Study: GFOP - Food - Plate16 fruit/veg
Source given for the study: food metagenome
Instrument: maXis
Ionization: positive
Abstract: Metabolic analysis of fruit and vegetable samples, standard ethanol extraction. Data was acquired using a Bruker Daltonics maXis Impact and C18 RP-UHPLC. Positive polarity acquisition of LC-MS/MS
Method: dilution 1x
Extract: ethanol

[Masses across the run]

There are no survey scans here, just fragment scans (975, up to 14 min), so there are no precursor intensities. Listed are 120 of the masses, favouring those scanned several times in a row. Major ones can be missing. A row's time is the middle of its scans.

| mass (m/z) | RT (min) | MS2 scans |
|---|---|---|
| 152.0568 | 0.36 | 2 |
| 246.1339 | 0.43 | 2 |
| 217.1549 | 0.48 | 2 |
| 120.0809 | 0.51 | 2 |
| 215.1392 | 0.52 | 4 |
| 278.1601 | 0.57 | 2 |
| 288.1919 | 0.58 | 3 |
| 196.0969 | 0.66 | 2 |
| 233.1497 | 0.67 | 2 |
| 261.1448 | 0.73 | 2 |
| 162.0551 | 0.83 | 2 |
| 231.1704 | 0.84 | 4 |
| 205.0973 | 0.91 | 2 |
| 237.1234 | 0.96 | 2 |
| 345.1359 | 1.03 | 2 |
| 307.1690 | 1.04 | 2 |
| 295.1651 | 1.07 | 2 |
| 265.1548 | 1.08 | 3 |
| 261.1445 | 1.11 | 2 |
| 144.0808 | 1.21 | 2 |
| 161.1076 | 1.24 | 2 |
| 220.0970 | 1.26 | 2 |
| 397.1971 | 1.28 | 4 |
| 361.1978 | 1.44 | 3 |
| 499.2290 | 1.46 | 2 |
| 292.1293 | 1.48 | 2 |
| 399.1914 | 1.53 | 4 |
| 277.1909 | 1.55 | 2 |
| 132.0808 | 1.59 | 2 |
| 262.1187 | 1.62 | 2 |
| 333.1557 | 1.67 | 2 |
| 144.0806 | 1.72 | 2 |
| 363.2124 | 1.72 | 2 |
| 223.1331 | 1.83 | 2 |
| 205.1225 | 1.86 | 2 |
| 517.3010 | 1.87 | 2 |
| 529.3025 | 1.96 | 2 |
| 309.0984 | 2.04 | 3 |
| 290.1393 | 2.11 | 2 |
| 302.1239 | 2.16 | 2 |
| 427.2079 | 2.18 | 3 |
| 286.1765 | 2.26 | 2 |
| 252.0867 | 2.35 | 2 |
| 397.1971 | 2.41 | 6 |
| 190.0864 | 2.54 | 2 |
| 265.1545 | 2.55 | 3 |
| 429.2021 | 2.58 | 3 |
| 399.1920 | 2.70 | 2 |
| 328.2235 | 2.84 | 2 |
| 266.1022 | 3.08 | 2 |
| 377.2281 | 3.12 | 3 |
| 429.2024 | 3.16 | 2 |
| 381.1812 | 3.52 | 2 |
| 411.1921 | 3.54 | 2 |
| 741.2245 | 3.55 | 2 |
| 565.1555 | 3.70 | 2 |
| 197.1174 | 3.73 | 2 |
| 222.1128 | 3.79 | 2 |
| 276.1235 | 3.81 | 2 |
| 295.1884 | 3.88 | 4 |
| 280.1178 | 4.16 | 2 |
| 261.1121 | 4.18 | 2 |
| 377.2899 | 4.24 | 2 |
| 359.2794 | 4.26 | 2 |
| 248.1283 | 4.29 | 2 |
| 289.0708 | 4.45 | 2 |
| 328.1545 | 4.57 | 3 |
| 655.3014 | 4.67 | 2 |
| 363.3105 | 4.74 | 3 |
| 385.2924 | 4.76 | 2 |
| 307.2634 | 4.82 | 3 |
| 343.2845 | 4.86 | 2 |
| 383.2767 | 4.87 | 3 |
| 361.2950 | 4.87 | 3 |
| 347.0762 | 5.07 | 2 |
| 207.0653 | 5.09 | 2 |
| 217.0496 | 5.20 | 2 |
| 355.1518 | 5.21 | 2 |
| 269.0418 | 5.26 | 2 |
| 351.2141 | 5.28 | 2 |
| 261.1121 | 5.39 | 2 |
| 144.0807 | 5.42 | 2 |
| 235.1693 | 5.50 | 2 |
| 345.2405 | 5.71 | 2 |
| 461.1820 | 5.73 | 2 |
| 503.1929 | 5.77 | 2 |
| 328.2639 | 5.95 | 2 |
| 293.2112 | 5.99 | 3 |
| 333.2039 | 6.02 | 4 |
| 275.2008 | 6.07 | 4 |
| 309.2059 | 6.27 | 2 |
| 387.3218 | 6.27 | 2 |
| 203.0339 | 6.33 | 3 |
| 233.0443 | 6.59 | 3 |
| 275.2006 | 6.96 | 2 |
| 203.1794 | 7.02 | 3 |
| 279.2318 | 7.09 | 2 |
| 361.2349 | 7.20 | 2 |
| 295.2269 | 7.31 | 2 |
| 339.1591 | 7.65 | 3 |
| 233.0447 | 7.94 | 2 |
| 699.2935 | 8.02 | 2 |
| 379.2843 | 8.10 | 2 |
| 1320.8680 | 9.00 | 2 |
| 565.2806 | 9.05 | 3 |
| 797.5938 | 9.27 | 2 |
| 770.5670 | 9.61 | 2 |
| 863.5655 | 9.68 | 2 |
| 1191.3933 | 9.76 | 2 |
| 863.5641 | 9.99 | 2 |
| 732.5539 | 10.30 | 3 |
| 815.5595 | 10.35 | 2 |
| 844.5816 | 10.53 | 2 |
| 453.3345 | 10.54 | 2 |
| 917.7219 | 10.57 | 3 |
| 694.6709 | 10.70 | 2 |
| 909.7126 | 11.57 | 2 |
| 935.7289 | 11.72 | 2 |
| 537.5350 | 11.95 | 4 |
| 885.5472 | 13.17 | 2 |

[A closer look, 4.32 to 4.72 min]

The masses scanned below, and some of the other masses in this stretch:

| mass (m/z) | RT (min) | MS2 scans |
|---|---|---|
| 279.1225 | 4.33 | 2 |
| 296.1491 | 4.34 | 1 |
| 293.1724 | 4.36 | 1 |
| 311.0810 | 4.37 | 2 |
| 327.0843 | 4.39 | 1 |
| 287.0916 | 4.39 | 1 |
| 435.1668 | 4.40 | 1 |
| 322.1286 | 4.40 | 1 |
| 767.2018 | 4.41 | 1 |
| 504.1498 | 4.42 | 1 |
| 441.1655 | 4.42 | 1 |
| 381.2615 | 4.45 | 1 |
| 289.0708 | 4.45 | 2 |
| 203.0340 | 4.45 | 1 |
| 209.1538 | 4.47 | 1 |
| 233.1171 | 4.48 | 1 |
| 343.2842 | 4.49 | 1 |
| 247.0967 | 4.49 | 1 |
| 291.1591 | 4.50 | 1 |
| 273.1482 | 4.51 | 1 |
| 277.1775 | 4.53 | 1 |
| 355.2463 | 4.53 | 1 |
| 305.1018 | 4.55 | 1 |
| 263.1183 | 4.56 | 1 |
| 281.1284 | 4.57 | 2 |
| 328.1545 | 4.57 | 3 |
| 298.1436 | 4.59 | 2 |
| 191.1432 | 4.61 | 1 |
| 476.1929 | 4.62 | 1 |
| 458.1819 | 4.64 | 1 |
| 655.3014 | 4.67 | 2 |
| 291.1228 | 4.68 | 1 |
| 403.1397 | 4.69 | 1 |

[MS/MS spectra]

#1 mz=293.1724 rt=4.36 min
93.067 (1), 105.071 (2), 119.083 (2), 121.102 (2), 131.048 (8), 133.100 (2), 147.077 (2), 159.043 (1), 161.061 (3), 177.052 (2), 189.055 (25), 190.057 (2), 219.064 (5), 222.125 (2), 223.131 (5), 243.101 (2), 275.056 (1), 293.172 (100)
By mass alone: 147.077 C5H11N2O3+. No formula scored well. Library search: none.

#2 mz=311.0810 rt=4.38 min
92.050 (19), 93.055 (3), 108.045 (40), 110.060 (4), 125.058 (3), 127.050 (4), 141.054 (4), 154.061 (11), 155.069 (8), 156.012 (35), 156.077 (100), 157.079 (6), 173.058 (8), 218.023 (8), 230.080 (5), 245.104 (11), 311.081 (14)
Likely Sulfadimethoxine, COc1cc(NS(=O)(=O)c2ccc(N)cc2)nc(OC)n1 (C12H14N4O4S, [M+H]+). Confidence 0.78. Likely class: Benzene and substituted derivatives.
Chance of each structure for C12H14N4O4S [M+H]+:
Sulfadimethoxine, COc1cc(NS(=O)(=O)c2ccc(N)cc2)nc(OC)n1, p=0.78
sulphamoprine, COc1cc(OC)nc(NS(=O)(=O)c2ccc(N)cc2)n1, p=0.09
Sulfadoxine, COc1ncnc(NS(=O)(=O)c2ccc(N)cc2)c1OC, p=0.05
something else, p=0.08
Peaks:
311.081: C12H15N4O4S+ (precursor)
245.104: C12H13N4O2+ (H2O2S lost)
218.023: C6H8N3O4S+ (piece *S(=O)(=O)Nc1cc(OC)nc(OC)n1)
156.077: C6H10N3O2+ (piece *Nc1cc(OC)nc(OC)n1)
156.012: C6H6NO2S+ (piece *S(=O)(=O)c1ccc(N)cc1)
154.061: C6H8N3O2+ (piece *Nc1cc(OC)nc(OC)n1)
127.050: C5H7N2O2+ (C7H8N2O2S lost)
108.045: C6H6NO+
92.050: C6H6N+ (piece *c1ccc(N)cc1)

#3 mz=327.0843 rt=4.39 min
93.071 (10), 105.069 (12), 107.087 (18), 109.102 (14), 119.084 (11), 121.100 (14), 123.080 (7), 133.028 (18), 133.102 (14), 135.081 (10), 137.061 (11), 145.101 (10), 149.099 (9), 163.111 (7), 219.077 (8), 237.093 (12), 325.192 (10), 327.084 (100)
Tentative composition C16H16NaO6+. Confidence 0.73.
Peaks:
327.084: C16H16NaO6+ (precursor)
145.101: C11H13+ (C5H3NaO6 lost)
135.081: C9H11O+ (C7H5NaO5 lost)
133.102: C10H13+ (C6H3NaO6 lost)
133.028: C8H5O2+ (C8H11NaO4 lost)
123.080: C8H11O+
121.100: C9H13+
109.102: C8H13+
107.087: C8H11+
105.069: C8H9+
93.071: C7H9+

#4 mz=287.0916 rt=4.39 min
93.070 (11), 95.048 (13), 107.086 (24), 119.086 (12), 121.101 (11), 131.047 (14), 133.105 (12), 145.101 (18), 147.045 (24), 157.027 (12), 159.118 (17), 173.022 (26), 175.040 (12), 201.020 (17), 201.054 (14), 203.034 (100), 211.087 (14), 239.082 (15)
C16H15O5+; most likely C16H14O5 as [M+H]+. No structure assigned. Confidence 0.90. Likely class: Coumarins and derivatives.
Chance of each structure for C16H14O5 [M+H]+:
Oxypeucedanin, CC1(C)OC1COc1c2ccoc2cc2oc(=O)ccc12, p=0.24
Heraclenin, CC1(C)OC1COc1c2occc2cc2ccc(=O)oc12, p=0.14
HY-N3480, C=C(C)C(O)COc1c2occc2cc2ccc(=O)oc12, p=0.09
something else, p=0.53
Peaks:
203.034: C11H7O4+ (C5H8O lost)
201.054: C12H9O3+ (C4H6O2 lost)
147.045: C9H7O2+ (C7H8O3 lost)
119.086: C9H11+ (C7H4O5 lost)
107.086: C8H11+ (C8H4O5 lost)
93.070: C7H9+ (C9H6O5 lost)

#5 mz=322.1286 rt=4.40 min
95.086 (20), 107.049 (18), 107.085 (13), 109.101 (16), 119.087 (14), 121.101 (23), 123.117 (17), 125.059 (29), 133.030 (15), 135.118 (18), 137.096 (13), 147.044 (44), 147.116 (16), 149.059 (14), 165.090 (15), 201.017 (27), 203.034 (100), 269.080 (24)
C16H20NO6+; most likely C16H16O6 as [M+NH4]+. No structure assigned. Confidence 0.90.
Chance of each structure for C16H16O6 [M+NH4]+:
Heraclenol, CC(C)(O)C(O)COc1c2occc2cc2ccc(=O)oc12, p=0.28
something else, p=0.72
Peaks:
269.080: C16H13O4+ (2 H2O + NH3 lost)
203.034: C11H7O4+ (C5H13NO2 lost)
149.059: C9H9O2+ (C7H11NO4 lost)
147.044: C9H7O2+ (C7H13NO4 lost)
137.096: C9H13O+ (C7H7NO5 lost)
123.117: C9H15+ (C7H5NO6 lost)
121.101: C9H13+
109.101: C8H13+
107.085: C8H11+
107.049: C7H7O+
95.086: C7H11+

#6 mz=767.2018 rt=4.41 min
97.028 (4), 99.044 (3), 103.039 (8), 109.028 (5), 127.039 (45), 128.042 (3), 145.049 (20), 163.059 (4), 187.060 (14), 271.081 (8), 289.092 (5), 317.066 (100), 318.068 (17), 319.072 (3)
The ion is C34H39O20+. Confidence 0.98.
Peaks:
317.066: C16H13O7+
289.092: C12H17O8+
271.081: C12H15O7+
187.060: C8H11O5+
145.049: C6H9O4+
127.039: C6H7O3+
109.028: C6H5O2+
103.039: C4H7O3+

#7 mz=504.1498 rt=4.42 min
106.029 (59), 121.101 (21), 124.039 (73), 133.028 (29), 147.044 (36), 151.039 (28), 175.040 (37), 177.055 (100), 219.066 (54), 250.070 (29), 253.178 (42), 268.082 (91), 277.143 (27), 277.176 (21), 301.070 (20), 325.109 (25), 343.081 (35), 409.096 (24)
Tentative composition C24H26NO11+. Confidence 0.54.
Peaks:
343.081: C18H15O7+ (C6H11NO4 lost)
325.109: C22H15NO2+•
301.070: C16H13O6+
277.143: C16H21O4+
268.082: C12H14NO6+
250.070: C12H12NO5+
219.066: C12H11O4+
177.055: C10H9O3+
151.039: C8H7O3+
147.044: C9H7O2+
133.028: C8H5O2+
124.039: C6H6NO2+
121.101: C9H13+
106.029: C6H4NO+

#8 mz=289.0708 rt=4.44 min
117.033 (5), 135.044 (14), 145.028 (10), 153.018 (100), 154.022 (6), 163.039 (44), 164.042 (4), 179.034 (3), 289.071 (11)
Level 2: Eriodictyol | C15H12O6 | [M+H]+ | O=C1CC(c2ccc(O)c(O)c2)Oc2cc(O)cc(O)c21 The spectrum does not separate it from O=C1c2cc(O)cc(O)c2OCC1c1ccc(O)c(O)c1. Compound class: Flavonoids.
Peaks:
289.071: C15H13O6+ (precursor)
179.034: C9H7O4+ (C6H6O2 lost)
163.039: C9H7O3+ (C6H6O3 lost)
153.018: C7H5O4+ (C8H8O2 lost)
145.028: C9H5O2+ (C6H8O4 lost)
135.044: C8H7O2+ (C7H6O4 lost)
117.033: C8H5O+ (C7H8O5 lost)

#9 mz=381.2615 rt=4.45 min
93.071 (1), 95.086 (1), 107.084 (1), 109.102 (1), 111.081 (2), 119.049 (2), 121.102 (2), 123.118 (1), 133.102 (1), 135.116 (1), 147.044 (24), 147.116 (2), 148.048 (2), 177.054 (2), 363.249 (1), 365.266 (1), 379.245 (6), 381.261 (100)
By mass alone: 135.116 C10H15+, 111.081 C7H11O+. No formula scored well. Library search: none.

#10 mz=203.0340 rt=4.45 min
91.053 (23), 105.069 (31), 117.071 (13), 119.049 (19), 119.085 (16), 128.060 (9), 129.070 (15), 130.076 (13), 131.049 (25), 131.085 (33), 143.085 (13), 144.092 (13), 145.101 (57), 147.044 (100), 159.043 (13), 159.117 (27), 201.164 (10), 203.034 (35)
C11H7O4+; most likely C11H6O4 as [M+H]+. No structure assigned. Some main peaks are unassigned, so the spectrum may be mixed.

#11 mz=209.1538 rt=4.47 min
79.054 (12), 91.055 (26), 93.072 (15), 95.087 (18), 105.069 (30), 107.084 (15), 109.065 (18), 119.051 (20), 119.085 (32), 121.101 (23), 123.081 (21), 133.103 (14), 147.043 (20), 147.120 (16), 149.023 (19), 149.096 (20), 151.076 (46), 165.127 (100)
The ion is C13H21O2+. Confidence 1.00.
Peaks:
165.127: C11H17O+ (C2H4O lost)
151.076: C9H11O2+ (C4H10 lost)
149.096: C10H13O+ (C3H8O lost)
123.081: C8H11O+ (C5H10O lost)
121.101: C9H13+ (C4H8O2 lost)
119.085: C9H11+ (C4H10O2 lost)
109.065: C7H9O+ (C6H12O lost)
105.069: C8H9+ (C5H12O2 lost)
95.087: C7H11+ (C6H10O2 lost)
91.055: C7H7+ (C6H14O2 lost)
79.054: C6H7+ (C7H14O2 lost)

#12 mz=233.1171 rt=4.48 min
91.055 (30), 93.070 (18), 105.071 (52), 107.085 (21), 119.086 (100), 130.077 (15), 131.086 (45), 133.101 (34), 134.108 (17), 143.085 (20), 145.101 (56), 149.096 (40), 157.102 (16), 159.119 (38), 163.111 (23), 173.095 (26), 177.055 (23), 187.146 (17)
The ion is C14H17O3+. Confidence 1.00.
Chance of each structure for C14H16O3 [M+H]+:
fraxinellone, CC1=C2C(=O)OC(c3ccoc3)C2(C)CCC1, p=0.28
something else, p=0.72
Peaks:
177.055: C10H9O3+ (C4H8 lost)
157.102: C12H13+ (C2H4O3 lost)
149.096: C10H13O+ (C4H4O2 lost)
145.101: C11H13+ (C3H4O3 lost)
143.085: C11H11+ (C3H6O3 lost)
133.101: C10H13+ (C4H4O3 lost)
131.086: C10H11+ (C4H6O3 lost)
130.077: C10H10+•
119.086: C9H11+ (C5H6O3 lost)
107.085: C8H11+ (C6H6O3 lost)
93.070: C7H9+ (C7H8O3 lost)
91.055: C7H7+ (C7H10O3 lost)

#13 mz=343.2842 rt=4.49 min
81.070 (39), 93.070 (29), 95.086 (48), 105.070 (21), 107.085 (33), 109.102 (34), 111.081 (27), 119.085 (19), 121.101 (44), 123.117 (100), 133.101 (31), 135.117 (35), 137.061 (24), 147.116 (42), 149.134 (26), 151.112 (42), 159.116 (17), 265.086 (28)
C20H39O4+; most likely C20H38O4 as [M+H]+. No structure assigned. Confidence 0.82.
Peaks:
151.112: C10H15O+
147.116: C11H15+
137.061: C8H9O2+
135.117: C10H15+
133.101: C10H13+
123.117: C9H15+
121.101: C9H13+
119.085: C9H11+
111.081: C7H11O+
109.102: C8H13+
107.085: C8H11+
105.070: C8H9+
95.086: C7H11+
93.070: C7H9+
81.070: C6H9+

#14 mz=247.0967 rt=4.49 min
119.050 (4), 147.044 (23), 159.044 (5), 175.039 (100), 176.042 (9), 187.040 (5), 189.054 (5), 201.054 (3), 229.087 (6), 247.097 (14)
C14H15O4+; most likely C14H14O4 as [M+H]+. No structure assigned. Confidence 0.99. Likely class: Coumarins and derivatives.
Chance of each structure for C14H14O4 [M+H]+:
CC1(C)Oc2ccc3ccc(=O)oc3c2CC1O, p=0.28
columbianetin, CC(C)(O)C1Cc2c(ccc3ccc(=O)oc23)O1, p=0.14
CC1(CO)CCc2c(ccc3ccc(=O)oc23)O1, p=0.11
CC(CO)C1Cc2c(ccc3ccc(=O)oc23)O1 (in silico), p=0.08
CC1(C)OC1Cc1c(O)ccc2ccc(=O)oc12, p=0.03
something else, p=0.36
Peaks:
247.097: C14H15O4+ (precursor)
229.087: C14H13O3+ (H2O lost)
189.054: C11H9O3+ (C3H6O lost)
175.039: C10H7O3+ (C4H8O lost)
159.044: C10H7O2+ (C4H8O2 lost)
147.044: C9H7O2+ (C5H8O2 lost)
119.050: C8H7O+ (C6H8O3 lost)

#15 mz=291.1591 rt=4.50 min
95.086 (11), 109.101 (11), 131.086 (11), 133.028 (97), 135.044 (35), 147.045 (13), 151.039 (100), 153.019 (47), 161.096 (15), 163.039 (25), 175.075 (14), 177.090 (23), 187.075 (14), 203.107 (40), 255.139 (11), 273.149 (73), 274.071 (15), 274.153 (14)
The ion is C17H23O4+. Confidence 0.99.
Chance of each structure for C17H22O4 [M+H]+:
CC1CCC(O)C(C)(C)C12Cc1cc(C(=O)O)ccc1O2, p=0.07
C=C(C)C(=O)CCC(C)CCc1cc(C(=O)O)ccc1O (in silico), p=0.05
something else, p=0.88
Peaks:
273.149: C17H21O3+ (H2O lost)
255.139: C17H19O2+ (2 H2O lost)
203.107: C13H15O2+ (C4H8O2 lost)
187.075: C12H11O2+ (C5H12O2 lost)
177.090: C11H13O2+ (C6H10O2 lost)
175.075: C11H11O2+ (C6H12O2 lost)
163.039: C9H7O3+ (C8H16O lost)
161.096: C11H13O+ (C6H10O3 lost)
153.019: C7H5O4+ (C10H18 lost)
151.039: C8H7O3+ (C9H16O lost)
135.044: C8H7O2+ (C9H16O2 lost)
133.028: C8H5O2+ (C9H18O2 lost)
131.086: C10H11+ (C7H12O4 lost)
109.101: C8H13+ (C9H10O4 lost)
95.086: C7H11+ (C10H12O4 lost)

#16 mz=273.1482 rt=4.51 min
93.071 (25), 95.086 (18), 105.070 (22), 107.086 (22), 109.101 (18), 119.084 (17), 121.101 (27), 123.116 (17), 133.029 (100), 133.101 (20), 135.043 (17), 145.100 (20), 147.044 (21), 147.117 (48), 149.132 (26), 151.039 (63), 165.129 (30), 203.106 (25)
Tentative composition C17H21O3+. Confidence 0.78.
Peaks:
203.106: C13H15O2+ (C4H6O lost)
151.039: C8H7O3+ (C9H14 lost)
149.132: C11H17+ (C6H4O3 lost)
147.117: C11H15+ (C6H6O3 lost)
147.044: C9H7O2+ (C8H14O lost)
133.101: C10H13+ (C7H8O3 lost)
133.029: C8H5O2+ (C9H16O lost)
121.101: C9H13+ (C8H8O3 lost)
109.101: C8H13+ (C9H8O3 lost)
107.086: C8H11+ (C9H10O3 lost)
105.070: C8H9+ (C9H12O3 lost)
95.086: C7H11+ (C10H10O3 lost)
93.071: C7H9+ (C10H12O3 lost)

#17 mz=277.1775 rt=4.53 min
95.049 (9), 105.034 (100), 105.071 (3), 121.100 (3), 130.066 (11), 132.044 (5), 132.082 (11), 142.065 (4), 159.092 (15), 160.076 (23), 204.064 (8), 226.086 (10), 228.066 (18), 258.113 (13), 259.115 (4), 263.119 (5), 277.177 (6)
By mass alone: 95.049 C6H7O+. No formula scored well. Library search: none.

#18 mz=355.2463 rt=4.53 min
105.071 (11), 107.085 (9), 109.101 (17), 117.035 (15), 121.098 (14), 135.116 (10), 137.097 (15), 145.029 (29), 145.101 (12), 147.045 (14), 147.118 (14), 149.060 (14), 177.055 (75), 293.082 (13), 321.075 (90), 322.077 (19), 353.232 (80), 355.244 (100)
By mass alone: 145.101 C11H13+, 137.097 C9H13O+, 109.101 C8H13+, 107.085 C8H11+. No formula scored well. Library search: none.

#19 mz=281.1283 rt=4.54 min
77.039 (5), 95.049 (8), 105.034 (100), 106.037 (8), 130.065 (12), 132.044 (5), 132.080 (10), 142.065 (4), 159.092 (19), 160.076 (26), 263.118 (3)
C17H17N2O2+; most likely C17H16N2O2 as [M+H]+. No structure assigned. Confidence 0.97.
Chance of each structure for C17H16N2O2 [M+H]+:
N-[2-(5-hydroxy-1H-indol-3-yl)ethyl]benzamide, O=C(NCCc1c[nH]c2ccc(O)cc12)c1ccccc1, p=0.49
N-[2-(2-oxo-1,3-dihydroindol-3-yl)ethyl]benzamide, O=C(NCCC1C(=O)Nc2ccccc21)c1ccccc1, p=0.06
something else, p=0.45
Peaks:
160.076: C10H10NO+ (C7H7NO lost)
159.092: C10H11N2+ (C7H6O2 lost)
142.065: C10H8N+ (C7H9NO2 lost)
132.080: C9H10N+ (C8H7NO2 lost)
132.044: C8H6NO+ (C9H11NO lost)
130.065: C9H8N+ (C8H9NO2 lost)
105.034: C7H5O+ (C10H12N2O lost)
95.049: C6H7O+ (C11H10N2O lost)
77.039: C6H5+

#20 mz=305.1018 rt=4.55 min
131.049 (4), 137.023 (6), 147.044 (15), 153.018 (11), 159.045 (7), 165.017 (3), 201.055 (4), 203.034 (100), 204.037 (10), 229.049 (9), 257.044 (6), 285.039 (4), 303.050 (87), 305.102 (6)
Tentatively Oxypeucedanin, CC(C)(O)C(O)COc1c2ccoc2cc2oc(=O)ccc12 (C16H16O6, [M+H]+). Confidence 0.60. Likely class: Coumarins and derivatives.
Chance of each structure for C16H16O6 [M+H]+:
Oxypeucedanin, CC(C)(O)C(O)COc1c2ccoc2cc2oc(=O)ccc12, p=0.60
something else, p=0.40
Peaks:
305.102: C16H17O6+ (precursor)
257.044: C14H9O5+
229.049: C13H9O4+ (C3H8O2 lost)
203.034: C11H7O4+ (C5H10O2 lost)
201.055: C12H9O3+ (C4H8O3 lost)
159.045: C10H7O2+ (C6H10O4 lost)
153.018: C7H5O4+ (C9H12O2 lost)
147.044: C9H7O2+ (C7H10O4 lost)
137.023: C7H5O3+ (C9H12O3 lost)
131.049: C9H7O+ (C7H10O5 lost)

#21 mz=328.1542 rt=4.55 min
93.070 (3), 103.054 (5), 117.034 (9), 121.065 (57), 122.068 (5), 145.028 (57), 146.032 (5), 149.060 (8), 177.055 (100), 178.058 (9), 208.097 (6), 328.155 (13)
The ion is C19H22NO4+. Confidence 1.00. Likely class: Cinnamic acids and derivatives.
Peaks:
328.155: C19H22NO4+ (precursor)
208.097: C11H14NO3+ (C8H8O lost)
177.055: C10H9O3+ (C9H13NO lost)
149.060: C9H9O2+ (C10H13NO2 lost)
145.028: C9H5O2+ (C10H17NO2 lost)
121.065: C8H9O+
117.034: C8H5O+
103.054: C8H7+

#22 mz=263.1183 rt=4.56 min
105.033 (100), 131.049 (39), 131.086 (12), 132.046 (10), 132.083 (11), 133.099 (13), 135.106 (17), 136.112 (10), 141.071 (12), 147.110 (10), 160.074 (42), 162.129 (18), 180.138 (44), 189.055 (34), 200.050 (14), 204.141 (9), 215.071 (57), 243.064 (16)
Tentative composition C17H15N2O+.

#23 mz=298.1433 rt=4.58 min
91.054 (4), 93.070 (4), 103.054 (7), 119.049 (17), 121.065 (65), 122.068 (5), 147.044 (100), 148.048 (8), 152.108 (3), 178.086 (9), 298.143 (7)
The ion is C18H20NO3+. Confidence 1.00.
Peaks:
298.143: C18H20NO3+ (precursor)
178.086: C10H12NO2+ (C8H8O lost)
147.044: C9H7O2+ (C9H13NO lost)
121.065: C8H9O+ (C10H11NO2 lost)
119.049: C8H7O+ (C10H13NO2 lost)
103.054: C8H7+ (C10H13NO3 lost)
93.070: C7H9+
91.054: C7H7+

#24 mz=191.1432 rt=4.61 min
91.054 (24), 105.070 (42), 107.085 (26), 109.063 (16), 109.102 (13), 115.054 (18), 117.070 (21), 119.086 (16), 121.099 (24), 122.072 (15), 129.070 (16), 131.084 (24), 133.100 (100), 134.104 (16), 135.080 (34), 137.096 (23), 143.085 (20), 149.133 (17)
The ion is C13H19O+. Confidence 1.00.
Peaks:
149.133: C11H17+ (C2H2O lost)
143.085: C11H11+
137.096: C9H13O+ (C4H6 lost)
135.080: C9H11O+ (C4H8 lost)
133.100: C10H13+ (C3H6O lost)
129.070: C10H9+
119.086: C9H11+ (C4H8O lost)
117.070: C9H9+ (C4H10O lost)
109.102: C8H13+ (C5H6O lost)
107.085: C8H11+ (C5H8O lost)
105.070: C8H9+ (C5H10O lost)
91.054: C7H7+ (C6H12O lost)

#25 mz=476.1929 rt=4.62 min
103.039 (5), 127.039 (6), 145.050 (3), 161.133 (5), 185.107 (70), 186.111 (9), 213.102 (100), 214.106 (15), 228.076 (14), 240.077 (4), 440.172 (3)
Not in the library, but it fragments like Scequinadoline I (CC(C)C1(O)NC(=O)C(CC2(O)c3ccccc3N3C(=O)C(C)(C)NC32)n2c1nc1ccccc1c2=O) offset by -28.0313 = -C2H4. Ion C25H26N5O5+, neutral C25H25N5O5. The link is tentative.
Peaks:
440.172: C25H22N5O3+ (2 H2O lost)
240.077: C13H10N3O2+
228.076: C12H10N3O2+
213.102: C13H13N2O+
185.107: C12H13N2+

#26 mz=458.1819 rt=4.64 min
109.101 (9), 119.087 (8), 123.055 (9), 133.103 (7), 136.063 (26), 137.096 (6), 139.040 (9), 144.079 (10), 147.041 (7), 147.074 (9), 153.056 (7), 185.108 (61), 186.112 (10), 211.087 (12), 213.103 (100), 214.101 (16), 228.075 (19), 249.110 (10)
C25H24N5O4+; most likely C25H23N5O4 as [M+H]+. No structure assigned. Confidence 0.77. Likely class: Diazanaphthalenes.
Chance of each structure for C25H23N5O4 [M+H]+:
CC1(C)NC2N(C1=O)c1ccccc1C21CC2C(=O)NC(C)(O1)c1nc3ccccc3c(=O)n12, p=0.15
something else, p=0.85
Peaks:
213.103: C13H13N2O+
211.087: C13H11N2O+
185.108: C12H13N2+
139.040: C7H7O3+
137.096: C9H13O+
136.063: C5H6N5+
123.055: C6H7N2O+
109.101: C8H13+

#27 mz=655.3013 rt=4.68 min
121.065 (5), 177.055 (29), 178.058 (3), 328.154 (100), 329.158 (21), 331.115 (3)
The ion is C38H43N2O8+. Confidence 0.99. Likely class: Cinnamic acids and derivatives.
Peaks:
328.154: C19H22NO4+
177.055: C10H9O3+
121.065: C8H9O+

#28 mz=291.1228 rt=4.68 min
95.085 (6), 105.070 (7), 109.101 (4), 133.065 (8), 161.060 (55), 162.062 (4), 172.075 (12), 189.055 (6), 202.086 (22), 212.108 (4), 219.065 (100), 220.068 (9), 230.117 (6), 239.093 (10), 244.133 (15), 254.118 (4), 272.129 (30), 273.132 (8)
Formula candidates: C16H19O5+ 0.74. If right, neutral C16H18O5, [M+H]+. Under C16H19O5+: fragment formulas: 219.065 C12H11O4+, 189.055 C11H9O3+, 161.060 C10H9O2+, 133.065 C9H9O+, 109.101 C8H13+, 105.070 C8H9+, 95.085 C7H11+. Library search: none.

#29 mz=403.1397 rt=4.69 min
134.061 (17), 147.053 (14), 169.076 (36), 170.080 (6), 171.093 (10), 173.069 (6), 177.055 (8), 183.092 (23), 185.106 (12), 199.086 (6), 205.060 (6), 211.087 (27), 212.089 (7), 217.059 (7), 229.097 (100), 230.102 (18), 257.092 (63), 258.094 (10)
C22H19N4O4+; most likely C22H18N4O4 as [M+H]+. No structure assigned. Confidence 0.97.
Chance of each structure:
Fumigatoside F, CC1NC2N(C1=O)c1ccccc1C2(O)CC(C(=O)O)n1cnc2ccccc2c1=O as [M+H-H2O]+, p=0.09
Tryptoquivaline F, CC1NC2N(C1=O)c1ccccc1C21CC(n2cnc3ccccc3c2=O)C(=O)O1 as [M+H]+, p=0.09
something else, p=0.82
Peaks:
257.092: C14H13N2O3+ (C8H6N2O lost)
229.097: C13H13N2O2+ (C9H6N2O2 lost)
211.087: C13H11N2O+ (C9H8N2O3 lost)
205.060: C10H9N2O3+ (C12H10N2O lost)
199.086: C12H11N2O+
183.092: C12H11N2+
177.055: C10H9O3+
169.076: C11H9N2+

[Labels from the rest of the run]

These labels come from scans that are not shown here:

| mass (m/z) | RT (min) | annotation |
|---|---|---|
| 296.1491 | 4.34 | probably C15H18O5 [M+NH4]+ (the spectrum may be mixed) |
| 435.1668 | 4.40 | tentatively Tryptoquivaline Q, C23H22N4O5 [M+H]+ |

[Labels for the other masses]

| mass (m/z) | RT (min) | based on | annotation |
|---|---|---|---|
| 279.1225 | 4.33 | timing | probably [M+H]+ of the molecule that gives 296.1491 (C15H18O5) |
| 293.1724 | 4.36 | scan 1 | no label |
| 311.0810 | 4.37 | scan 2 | likely Sulfadimethoxine, C12H14N4O4S [M+H]+, often an added standard |
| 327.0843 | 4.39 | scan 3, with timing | probably [M+Na]+ of the molecule that gives 322.1286 (C16H16O6) |
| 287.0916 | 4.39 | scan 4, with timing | probably [M+H-H2O]+ of the molecule that gives 322.1286 (C16H16O6) |
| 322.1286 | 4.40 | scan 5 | probably C16H16O6 [M+NH4]+ |
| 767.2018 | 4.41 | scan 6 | C34H39O20+ |
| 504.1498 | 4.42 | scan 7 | tentatively C24H26NO11+ |
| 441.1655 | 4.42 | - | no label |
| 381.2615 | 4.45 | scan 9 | no label |
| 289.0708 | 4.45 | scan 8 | putatively Eriodictyol or an isomer, C15H12O6 [M+H]+ |
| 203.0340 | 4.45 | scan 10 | probably C11H6O4 [M+H]+ (the spectrum may be mixed) |
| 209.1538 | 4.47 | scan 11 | C13H21O2+ |
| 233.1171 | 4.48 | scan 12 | C14H17O3+ |
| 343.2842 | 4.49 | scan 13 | probably C20H38O4 [M+H]+ |
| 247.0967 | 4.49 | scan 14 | probably C14H14O4 [M+H]+ |
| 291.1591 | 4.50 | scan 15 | C17H23O4+ |
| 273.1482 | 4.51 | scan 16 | tentatively C17H21O3+ |
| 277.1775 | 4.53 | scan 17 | no label |
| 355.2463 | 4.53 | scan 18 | no label |
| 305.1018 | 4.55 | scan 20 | tentatively Oxypeucedanin, C16H16O6 [M+H]+ |
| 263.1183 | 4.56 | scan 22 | tentatively C17H15N2O+ |
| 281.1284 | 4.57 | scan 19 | probably C17H16N2O2 [M+H]+ |
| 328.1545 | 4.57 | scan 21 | C19H22NO4+ |
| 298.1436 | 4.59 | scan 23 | C18H20NO3+ |
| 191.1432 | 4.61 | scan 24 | C13H19O+ |
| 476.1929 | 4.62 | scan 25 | C25H26N5O5+ |
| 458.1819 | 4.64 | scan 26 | probably C25H23N5O4 [M+H]+ |
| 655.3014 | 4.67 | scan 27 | C38H43N2O8+ |
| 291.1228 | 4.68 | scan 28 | no label |
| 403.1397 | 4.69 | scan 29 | probably C22H18N4O4 [M+H]+ |

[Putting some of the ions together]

- At 4.34 min, 2 masses probably come from one molecule, C15H18O5: 296.1491 [M+NH4]+ and 279.1225 [M+H]+.
- At 4.40 min, 3 masses probably come from one molecule, C16H16O6: 322.1286 [M+NH4]+, 327.0843 [M+Na]+ and 287.0916 [M+H-H2O]+.